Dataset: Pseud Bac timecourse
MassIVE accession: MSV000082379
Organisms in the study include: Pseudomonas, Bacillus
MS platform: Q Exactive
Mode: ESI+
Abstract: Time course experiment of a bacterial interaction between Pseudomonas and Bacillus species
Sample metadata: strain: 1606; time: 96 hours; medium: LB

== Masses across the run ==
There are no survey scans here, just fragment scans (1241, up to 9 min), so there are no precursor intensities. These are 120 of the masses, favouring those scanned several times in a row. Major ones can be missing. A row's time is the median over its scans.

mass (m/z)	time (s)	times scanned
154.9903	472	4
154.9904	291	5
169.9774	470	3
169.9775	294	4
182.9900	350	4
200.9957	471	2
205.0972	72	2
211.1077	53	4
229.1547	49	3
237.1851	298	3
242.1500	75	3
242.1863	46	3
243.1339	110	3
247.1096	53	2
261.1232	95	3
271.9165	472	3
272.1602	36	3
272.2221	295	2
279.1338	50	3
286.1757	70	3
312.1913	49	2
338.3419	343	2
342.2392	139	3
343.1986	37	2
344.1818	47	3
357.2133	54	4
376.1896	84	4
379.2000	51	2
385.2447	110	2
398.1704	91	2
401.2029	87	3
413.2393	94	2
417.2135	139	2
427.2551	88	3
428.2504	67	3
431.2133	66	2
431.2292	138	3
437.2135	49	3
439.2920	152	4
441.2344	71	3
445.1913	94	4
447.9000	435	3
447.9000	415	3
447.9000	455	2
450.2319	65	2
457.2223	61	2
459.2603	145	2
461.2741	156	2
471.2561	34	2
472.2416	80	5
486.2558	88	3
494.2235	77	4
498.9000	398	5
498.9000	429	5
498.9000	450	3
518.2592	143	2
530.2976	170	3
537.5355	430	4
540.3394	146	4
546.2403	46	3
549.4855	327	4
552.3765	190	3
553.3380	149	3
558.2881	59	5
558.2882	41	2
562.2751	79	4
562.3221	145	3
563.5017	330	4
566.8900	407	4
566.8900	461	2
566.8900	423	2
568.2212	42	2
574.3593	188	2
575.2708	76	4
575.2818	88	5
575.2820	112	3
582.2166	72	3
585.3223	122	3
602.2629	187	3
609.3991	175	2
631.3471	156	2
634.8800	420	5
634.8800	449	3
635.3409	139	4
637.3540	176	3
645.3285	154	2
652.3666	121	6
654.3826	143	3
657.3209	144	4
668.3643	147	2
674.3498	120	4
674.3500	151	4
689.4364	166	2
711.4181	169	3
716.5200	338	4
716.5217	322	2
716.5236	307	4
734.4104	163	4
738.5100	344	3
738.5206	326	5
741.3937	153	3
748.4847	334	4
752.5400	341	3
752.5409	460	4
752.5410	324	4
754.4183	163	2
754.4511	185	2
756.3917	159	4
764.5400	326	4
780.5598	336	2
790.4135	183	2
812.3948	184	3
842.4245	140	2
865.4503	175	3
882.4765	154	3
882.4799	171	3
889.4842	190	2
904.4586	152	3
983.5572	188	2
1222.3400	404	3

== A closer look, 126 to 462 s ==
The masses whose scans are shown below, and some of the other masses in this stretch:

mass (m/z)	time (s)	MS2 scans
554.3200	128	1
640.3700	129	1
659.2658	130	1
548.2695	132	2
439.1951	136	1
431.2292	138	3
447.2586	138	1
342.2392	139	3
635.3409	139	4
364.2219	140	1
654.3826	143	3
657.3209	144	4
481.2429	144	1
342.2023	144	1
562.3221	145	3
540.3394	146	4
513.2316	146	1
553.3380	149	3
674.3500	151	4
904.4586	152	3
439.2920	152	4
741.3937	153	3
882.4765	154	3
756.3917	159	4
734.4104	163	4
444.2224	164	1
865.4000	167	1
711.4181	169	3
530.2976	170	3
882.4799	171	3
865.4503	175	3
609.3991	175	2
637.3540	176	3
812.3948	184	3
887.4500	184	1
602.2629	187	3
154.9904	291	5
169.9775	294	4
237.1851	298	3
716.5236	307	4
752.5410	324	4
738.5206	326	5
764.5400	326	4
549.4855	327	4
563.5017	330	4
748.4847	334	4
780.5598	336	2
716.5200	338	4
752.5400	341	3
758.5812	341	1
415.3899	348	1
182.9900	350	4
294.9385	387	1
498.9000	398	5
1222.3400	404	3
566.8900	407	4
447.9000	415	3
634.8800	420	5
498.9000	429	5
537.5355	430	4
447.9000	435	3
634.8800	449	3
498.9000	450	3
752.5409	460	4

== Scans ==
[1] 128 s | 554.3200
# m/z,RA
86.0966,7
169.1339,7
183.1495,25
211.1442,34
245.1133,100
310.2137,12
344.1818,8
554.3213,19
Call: C26H44N5O8+; most likely C26H43N5O8 as [M+H]+. No structure assigned.
Ranked candidates for C26H43N5O8 [M+H]+: CC(C)CC(N)C(=O)N1CCCC1C(=O)NC(C(=O)N1CCCC1C(=O)NC(CCC(=O)O)C(=O)O)C(C)C (in silico), p=9% | CCC(C)C(N)C(=O)N1CCCC1C(=O)NC(C(=O)N1CCCC1C(=O)NC(CCC(=O)O)C(=O)O)C(C)C (in silico), p=3% | not listed, p=88%
Annotated peaks: 86.0966: C5H12N+ | 169.1339: C9H17N2O+ | 183.1495: C10H19N2O+ | 211.1442: C11H19N2O2+ | 245.1133: C10H17N2O5+ | 310.2137: C16H28N3O3+ | 344.1818: C15H26N3O6+ | 554.3213: C26H44N5O8+ (precursor)

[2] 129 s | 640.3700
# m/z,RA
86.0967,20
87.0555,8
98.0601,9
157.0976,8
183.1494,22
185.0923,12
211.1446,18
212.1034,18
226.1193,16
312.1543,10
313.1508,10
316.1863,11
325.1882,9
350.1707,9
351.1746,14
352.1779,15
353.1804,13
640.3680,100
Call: Ion formula probably C29H50N7O9+. This ion alone may not settle the call.
Annotated peaks: 86.0967: C5H12N+ | 87.0555: C3H7N2O+ | 98.0601: C5H8NO+ | 157.0976: C7H13N2O2+ | 183.1494: C10H19N2O+ | 185.0923: C8H13N2O3+ | 211.1446: C11H19N2O2+ | 212.1034: C9H14N3O3+ | 226.1193: C10H16N3O3+ | 316.1863: C14H26N3O5+ | 325.1882: C15H25N4O4+ | 350.1707: C17H24N3O5+ | 352.1779: C19H22N5O2+ | 353.1804: C15H29O9+ | 640.3680: C29H50N7O9+ (precursor)

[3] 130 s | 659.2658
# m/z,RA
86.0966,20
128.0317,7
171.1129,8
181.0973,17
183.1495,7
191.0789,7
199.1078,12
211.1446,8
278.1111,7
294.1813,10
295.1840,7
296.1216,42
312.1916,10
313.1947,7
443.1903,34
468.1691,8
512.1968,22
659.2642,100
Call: C28H40N6NaO11+; most likely C28H40N6O11 as [M+Na]+. No structure assigned. Likely class: Polypeptides.
Annotated peaks: 86.0966: C5H12N+ | 128.0317: C3H7NNaO3+ | 171.1129: C8H15N2O2+ | 181.0973: C9H13N2O2+ | 183.1495: C10H19N2O+ | 191.0789: C8H12N2NaO2+ | 199.1078: C9H15N2O3+ | 211.1446: C11H19N2O2+ | 278.1111: C11H17N3NaO4+ | 294.1813: C15H24N3O3+ | 296.1216: C11H19N3NaO5+ | 312.1916: C15H26N3O4+ | 468.1691: C17H27N5NaO9+ | 659.2642: C28H40N6NaO11+ (precursor)

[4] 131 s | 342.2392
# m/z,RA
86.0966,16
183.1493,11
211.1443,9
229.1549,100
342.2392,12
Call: Putatively diprotin A (C17H31N3O4, [M+H]+): CCC(C)C(N)C(=O)N1CCCC1C(=O)NC(C(=O)O)C(C)CC No standard was run, so an isomer is possible.
Annotated peaks: 86.0966: C5H12N+ | 183.1493: C10H19N2O+ | 211.1443: C11H19N2O2+ | 229.1549: C11H21N2O3+ | 342.2392: C17H32N3O4+ (precursor)

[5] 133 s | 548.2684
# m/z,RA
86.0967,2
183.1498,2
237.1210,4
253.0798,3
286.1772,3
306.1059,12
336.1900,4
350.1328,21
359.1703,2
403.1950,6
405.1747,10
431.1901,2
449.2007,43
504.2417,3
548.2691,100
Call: C24H39N5NaO8+; most likely C24H39N5O8 as [M+Na]+. No structure assigned. This ion alone may not settle the call.
Annotated peaks: 86.0967: C5H12N+ | 183.1498: C10H19N2O+ | 237.1210: C10H18N2NaO3+ | 253.0798: C9H14N2NaO5+ | 336.1900: C15H27N3NaO4+ | 350.1328: C14H21N3NaO6+ | 403.1950: C18H28N4NaO5+ | 405.1747: C17H26N4NaO6+ | 431.1901: C19H28N4NaO6+ | 449.2007: C19H30N4NaO7+ (C5H9NO lost) | 504.2417: C22H35N5NaO7+ (C2H4O lost) | 548.2691: C24H39N5NaO8+ (precursor)

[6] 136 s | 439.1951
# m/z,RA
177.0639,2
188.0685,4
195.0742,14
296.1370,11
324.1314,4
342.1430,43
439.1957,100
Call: C21H28N4NaO5+; most likely C21H28N4O5 as [M+Na]+. No structure assigned.
Ranked candidates for C21H28N4O5 [M+Na]+: NCC(=O)N1CCCC1C(=O)NC(Cc1ccccc1)C(=O)N1CCCC1C(=O)O (in silico), p=16% | not listed, p=84%
Annotated peaks: 177.0639: C7H10N2NaO2+ | 188.0685: C9H11NNaO2+ | 195.0742: C7H12N2NaO3+ | 296.1370: C15H19N3NaO2+ | 324.1314: C16H19N3NaO3+ | 342.1430: C16H21N3NaO4+ (C5H7NO lost) | 439.1957: C21H28N4NaO5+ (precursor)

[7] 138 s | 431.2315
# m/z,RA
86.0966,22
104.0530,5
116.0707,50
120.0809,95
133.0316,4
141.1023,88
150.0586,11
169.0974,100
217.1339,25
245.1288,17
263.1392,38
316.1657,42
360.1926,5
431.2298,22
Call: C22H31N4O5+; most likely C22H30N4O5 as [M+H]+. No structure assigned. Likely class: Polypeptides.
Ranked candidates for C22H30N4O5 [M+H]+: CC(N)C(=O)N1CCCC1C(=O)NC(Cc1ccccc1)C(=O)N1CCCC1C(=O)O (in silico), p=22% | not listed, p=78%
Annotated peaks: 86.0966: C5H12N+ | 116.0707: C5H10NO2+ | 120.0809: C8H10N+ | 141.1023: C7H13N2O+ | 169.0974: C8H13N2O2+ | 217.1339: C13H17N2O+ | 245.1288: C14H17N2O2+ | 263.1392: C14H19N2O3+ | 316.1657: C17H22N3O3+ | 360.1926: C19H26N3O4+ (C3H5NO lost) | 431.2298: C22H31N4O5+ (precursor)

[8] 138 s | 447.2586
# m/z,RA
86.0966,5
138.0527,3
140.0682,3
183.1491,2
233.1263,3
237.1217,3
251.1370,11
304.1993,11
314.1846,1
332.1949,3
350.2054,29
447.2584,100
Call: C21H36N4NaO5+; most likely C21H36N4O5 as [M+Na]+. No structure assigned. This ion alone may not settle the call.
Annotated peaks: 86.0966: C5H12N+ | 138.0527: C5H9NNaO2+ | 140.0682: C5H11NNaO2+ | 183.1491: C10H19N2O+ | 233.1263: C11H18N2NaO2+ | 237.1217: C10H18N2NaO3+ | 251.1370: C11H20N2NaO3+ | 304.1993: C15H27N3NaO2+ | 314.1846: C16H25N3NaO2+ | 332.1949: C16H27N3NaO3+ | 350.2054: C16H29N3NaO4+ (C5H7NO lost) | 447.2584: C21H36N4NaO5+ (precursor)

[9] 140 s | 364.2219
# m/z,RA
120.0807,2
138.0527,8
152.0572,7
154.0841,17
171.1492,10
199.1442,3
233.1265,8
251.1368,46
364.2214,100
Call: Appears at about the same time as scan 4, and together they fit one molecule, C17H31N3O4, as [M+H]+ there and [M+Na]+ here. [M+Na]+ of C17H31N3O4; a weak lead is diprotin A, CCC(C)C(N)C(=O)N1CCCC1C(=O)NC(C(=O)O)C(C)CC or something close to it.
Ranked candidates for C17H31N3O4 [M+Na]+: diprotin A, CCC(C)C(N)C(=O)N1CCCC1C(=O)NC(C(=O)O)C(C)CC, p=18% | not listed, p=82%
Annotated peaks: 120.0807: C8H10N+ | 138.0527: C5H9NNaO2+ | 152.0572: C7H8N2O2+• | 154.0841: C6H13NNaO2+ | 171.1492: C9H19N2O+ | 199.1442: C10H19N2O2+ | 233.1265: C11H18N2NaO2+ | 251.1368: C11H20N2NaO3+ | 364.2214: C17H31N3NaO4+ (precursor)

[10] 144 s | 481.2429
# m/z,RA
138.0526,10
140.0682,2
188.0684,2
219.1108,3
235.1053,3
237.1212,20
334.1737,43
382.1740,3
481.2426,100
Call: C24H34N4NaO5+; most likely C24H34N4O5 as [M+Na]+. No structure assigned. Likely class: Polypeptides.
Ranked candidates for C24H34N4O5 [M+Na]+: CC(C)C(N)C(=O)N1CCCC1C(=O)N1CCCC1C(=O)NC(Cc1ccccc1)C(=O)O (in silico), p=22% | not listed, p=78%
Annotated peaks: 138.0526: C5H9NNaO2+ | 140.0682: C5H11NNaO2+ | 188.0684: C9H11NNaO2+ | 219.1108: C10H16N2NaO2+ | 235.1053: C10H16N2NaO3+ | 237.1212: C10H18N2NaO3+ | 334.1737: C15H25N3NaO4+ | 382.1740: C19H25N3NaO4+ (C5H9NO lost) | 481.2426: C24H34N4NaO5+ (precursor)

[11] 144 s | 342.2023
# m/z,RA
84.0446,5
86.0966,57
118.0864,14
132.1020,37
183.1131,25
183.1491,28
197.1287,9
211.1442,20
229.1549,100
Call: C16H28N3O5+; most likely C16H27N3O5 as [M+H]+. No structure assigned.
Annotated peaks: 84.0446: C4H6NO+ | 86.0966: C5H12N+ | 118.0864: C5H12NO2+ | 132.1020: C6H14NO2+ | 183.1131: C9H15N2O2+ | 183.1491: C10H19N2O+ | 197.1287: C10H17N2O2+ | 211.1442: C11H19N2O2+ | 229.1549: C11H21N2O3+

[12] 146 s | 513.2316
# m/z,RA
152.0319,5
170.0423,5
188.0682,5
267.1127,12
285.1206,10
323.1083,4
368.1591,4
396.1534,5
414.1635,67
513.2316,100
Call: C24H34N4NaO7+; most likely C24H34N4O7 as [M+Na]+. No structure assigned. Likely class: Polypeptides. This ion alone may not settle the call.
Annotated peaks: 152.0319: C5H7NNaO3+ | 170.0423: C5H9NNaO4+ | 188.0682: C9H11NNaO2+ | 267.1127: C16H15N2O2+ | 396.1534: C19H23N3NaO5+ | 414.1635: C19H25N3NaO6+ (C5H9NO lost) | 513.2316: C24H34N4NaO7+ (precursor)

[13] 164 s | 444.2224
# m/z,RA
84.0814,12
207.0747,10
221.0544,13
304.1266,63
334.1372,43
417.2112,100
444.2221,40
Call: Neutral losses: HCN to 417.2112. Low-mass fragments fit 84.0814 C5H10N+.

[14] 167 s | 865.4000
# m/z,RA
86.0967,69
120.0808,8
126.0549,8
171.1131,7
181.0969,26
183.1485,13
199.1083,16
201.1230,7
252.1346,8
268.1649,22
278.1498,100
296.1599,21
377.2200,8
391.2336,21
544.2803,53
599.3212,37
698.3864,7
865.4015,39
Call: Low-mass fragments fit 171.1131 C8H15N2O2+, 126.0549 C6H8NO2+, 120.0808 C8H10N+, 86.0967 C5H12N+. Possible markers: 86.0967 (leucine or isoleucine immonium).

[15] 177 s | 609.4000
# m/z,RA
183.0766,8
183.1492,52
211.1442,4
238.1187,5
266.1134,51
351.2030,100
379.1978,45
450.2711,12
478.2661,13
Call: C30H53N6O7+; most likely C30H52N6O7 as [M+H]+. No structure assigned. A better scan would help confirm this.
Annotated peaks: 183.0766: C8H11N2O3+ | 183.1492: C10H19N2O+ | 211.1442: C11H19N2O2+ | 238.1187: C11H16N3O3+ | 266.1134: C12H16N3O4+ | 351.2030: C17H27N4O4+ | 379.1978: C18H27N4O5+ | 450.2711: C22H36N5O5+ | 478.2661: C23H36N5O6+

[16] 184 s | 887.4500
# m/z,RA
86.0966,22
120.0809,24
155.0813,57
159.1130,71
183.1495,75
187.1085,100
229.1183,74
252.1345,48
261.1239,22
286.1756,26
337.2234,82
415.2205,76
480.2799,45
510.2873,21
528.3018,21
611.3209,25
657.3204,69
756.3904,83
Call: Low-mass fragments fit 159.1130 C7H15N2O2+, 120.0809 C8H10N+, 86.0966 C5H12N+. Possible markers: 120.0809 (phenylalanine immonium), 86.0966 (leucine or isoleucine immonium).

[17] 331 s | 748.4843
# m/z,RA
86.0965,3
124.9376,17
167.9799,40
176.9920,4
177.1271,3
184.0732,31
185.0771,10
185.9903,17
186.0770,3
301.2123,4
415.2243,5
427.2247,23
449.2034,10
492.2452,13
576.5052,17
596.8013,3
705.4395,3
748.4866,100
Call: Low-mass fragments fit 86.0965 C5H12N+.

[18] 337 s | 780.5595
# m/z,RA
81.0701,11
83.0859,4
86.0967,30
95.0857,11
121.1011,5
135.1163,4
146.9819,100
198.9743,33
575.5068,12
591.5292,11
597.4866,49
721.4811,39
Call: Ion formula probably C41H80N3NaO7P+. This ion alone may not settle the call.
Annotated peaks: 81.0701: C6H9+ | 83.0859: C6H11+ | 86.0967: C5H12N+ | 95.0857: C7H11+ | 121.1011: C9H13+ | 135.1163: C10H15+ | 146.9819: C2H5NaO4P+ | 198.9743: C2H4N2O7P+

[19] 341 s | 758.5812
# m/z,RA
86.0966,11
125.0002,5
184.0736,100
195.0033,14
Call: C41H81N3O7P+; most likely C41H77N2O7P as [M+NH4]+. No structure assigned. Likely class: Sphingolipids.
Annotated peaks: 86.0966: C5H12N+ | 125.0002: C2H6O4P+ | 184.0736: C5H15NO4P+

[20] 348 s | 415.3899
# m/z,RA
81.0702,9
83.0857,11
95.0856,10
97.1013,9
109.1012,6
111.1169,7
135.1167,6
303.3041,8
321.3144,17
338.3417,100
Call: Ion formula probably C24H51N2O3+.
Annotated peaks: 81.0702: C6H9+ | 83.0857: C6H11+ | 95.0856: C7H11+ | 97.1013: C7H13+ | 109.1012: C8H13+ | 111.1169: C8H15+ | 135.1167: C10H15+ | 303.3041: C22H39+ | 321.3144: C22H41O+ | 338.3417: C22H44NO+ (C2H7NO2 lost)

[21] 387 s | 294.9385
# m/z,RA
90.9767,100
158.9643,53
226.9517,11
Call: Likely salt cluster ion.

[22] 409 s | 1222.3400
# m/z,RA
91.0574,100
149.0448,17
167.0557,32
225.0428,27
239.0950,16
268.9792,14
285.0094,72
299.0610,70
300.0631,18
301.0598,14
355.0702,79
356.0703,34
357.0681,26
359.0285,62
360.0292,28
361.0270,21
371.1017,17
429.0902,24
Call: Likely siloxane background ion.

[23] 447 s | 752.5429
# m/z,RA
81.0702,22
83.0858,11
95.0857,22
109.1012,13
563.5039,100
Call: Level 3: PG 33:1 | C39H75O10P | [M+NH4]+.
Annotated peaks: 81.0702: C6H9+ | 83.0858: C6H11+ | 95.0857: C7H11+ | 109.1012: C8H13+ | 563.5039: C36H67O4+

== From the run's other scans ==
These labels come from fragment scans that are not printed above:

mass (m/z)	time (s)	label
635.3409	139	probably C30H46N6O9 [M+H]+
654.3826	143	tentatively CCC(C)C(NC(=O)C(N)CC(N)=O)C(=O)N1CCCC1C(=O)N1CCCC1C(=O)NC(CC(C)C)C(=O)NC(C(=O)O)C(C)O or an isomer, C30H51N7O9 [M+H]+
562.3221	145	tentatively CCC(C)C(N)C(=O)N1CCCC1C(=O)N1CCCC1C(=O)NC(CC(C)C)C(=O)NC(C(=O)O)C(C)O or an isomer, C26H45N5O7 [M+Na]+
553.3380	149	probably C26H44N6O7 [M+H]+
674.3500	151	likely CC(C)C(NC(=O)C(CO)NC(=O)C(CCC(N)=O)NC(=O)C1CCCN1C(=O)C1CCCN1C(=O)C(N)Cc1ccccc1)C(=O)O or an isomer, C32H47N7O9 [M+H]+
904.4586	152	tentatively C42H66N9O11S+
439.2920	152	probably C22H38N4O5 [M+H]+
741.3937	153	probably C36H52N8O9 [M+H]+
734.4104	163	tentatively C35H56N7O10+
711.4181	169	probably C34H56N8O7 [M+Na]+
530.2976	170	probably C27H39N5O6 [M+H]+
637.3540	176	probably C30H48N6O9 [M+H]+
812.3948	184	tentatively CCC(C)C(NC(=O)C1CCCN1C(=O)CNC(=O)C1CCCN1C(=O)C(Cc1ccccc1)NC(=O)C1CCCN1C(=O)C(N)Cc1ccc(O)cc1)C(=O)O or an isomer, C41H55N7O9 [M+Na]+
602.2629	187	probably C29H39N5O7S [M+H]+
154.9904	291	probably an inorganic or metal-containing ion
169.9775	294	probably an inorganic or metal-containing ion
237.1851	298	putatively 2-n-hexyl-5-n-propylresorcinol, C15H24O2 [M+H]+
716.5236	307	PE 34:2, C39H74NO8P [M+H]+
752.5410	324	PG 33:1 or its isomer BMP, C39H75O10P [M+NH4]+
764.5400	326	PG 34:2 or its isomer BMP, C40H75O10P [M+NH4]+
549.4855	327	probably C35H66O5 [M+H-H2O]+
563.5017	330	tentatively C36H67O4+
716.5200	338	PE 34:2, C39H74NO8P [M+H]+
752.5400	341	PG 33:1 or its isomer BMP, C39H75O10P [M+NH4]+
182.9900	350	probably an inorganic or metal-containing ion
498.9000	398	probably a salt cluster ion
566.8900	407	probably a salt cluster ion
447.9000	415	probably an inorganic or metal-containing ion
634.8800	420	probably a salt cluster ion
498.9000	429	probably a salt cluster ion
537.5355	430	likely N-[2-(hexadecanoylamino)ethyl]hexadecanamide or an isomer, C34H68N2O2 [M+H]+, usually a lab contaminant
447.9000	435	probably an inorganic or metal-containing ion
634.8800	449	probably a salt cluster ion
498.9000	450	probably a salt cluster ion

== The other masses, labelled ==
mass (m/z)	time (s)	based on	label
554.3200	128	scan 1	probably C26H43N5O8 [M+H]+
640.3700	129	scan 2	tentatively C29H50N7O9+
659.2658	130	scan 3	probably C28H40N6O11 [M+Na]+
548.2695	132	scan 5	probably C24H39N5O8 [M+Na]+
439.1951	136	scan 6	probably C21H28N4O5 [M+Na]+
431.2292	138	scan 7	probably C22H30N4O5 [M+H]+
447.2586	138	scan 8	probably C21H36N4O5 [M+Na]+
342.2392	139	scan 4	putatively diprotin A or an isomer, C17H31N3O4 [M+H]+
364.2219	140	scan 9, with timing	probably [M+Na]+ of the molecule that gives 342.2392 (putatively diprotin A or an isomer)
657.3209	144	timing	probably [M+Na]+ of the molecule that gives 635.3409 (C30H46N6O9)
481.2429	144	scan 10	probably C24H34N4O5 [M+Na]+
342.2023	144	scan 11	probably C16H27N3O5 [M+H]+
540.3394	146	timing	probably [M+H]+ of the molecule that gives 562.3221 (C26H45N5O7)
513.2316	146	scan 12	probably C24H34N4O7 [M+Na]+
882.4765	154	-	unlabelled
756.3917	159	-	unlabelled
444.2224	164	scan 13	unlabelled
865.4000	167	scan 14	unlabelled
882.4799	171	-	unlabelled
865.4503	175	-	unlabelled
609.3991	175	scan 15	probably C30H52N6O7 [M+H]+
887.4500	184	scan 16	unlabelled
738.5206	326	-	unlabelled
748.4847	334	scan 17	unlabelled
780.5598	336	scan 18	tentatively C41H80N3NaO7P+
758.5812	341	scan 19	probably C41H77N2O7P [M+NH4]+
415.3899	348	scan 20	tentatively C24H51N2O3+
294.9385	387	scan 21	probably a salt cluster ion
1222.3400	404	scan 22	probably a siloxane background ion
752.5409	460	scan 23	PG 33:1 or its isomer BMP, C39H75O10P [M+NH4]+

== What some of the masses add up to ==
- At 139 s, 2 masses probably come from one molecule, putatively diprotin A or an isomer (C17H31N3O4): 342.2392 [M+H]+ and 364.2219 [M+Na]+.
- At 139 s, 2 masses probably come from one molecule, C30H46N6O9: 635.3409 [M+H]+ and 657.3209 [M+Na]+.
- At 145 s, 2 masses probably come from one molecule, tentatively CCC(C)C(N)C(=O)N1CCCC1C(=O)N1CCCC1C(=O)NC(CC(C)C)C(=O)NC(C(=O)O)C(C)O or an isomer (C26H45N5O7): 562.3221 [M+Na]+ and 540.3394 [M+H]+.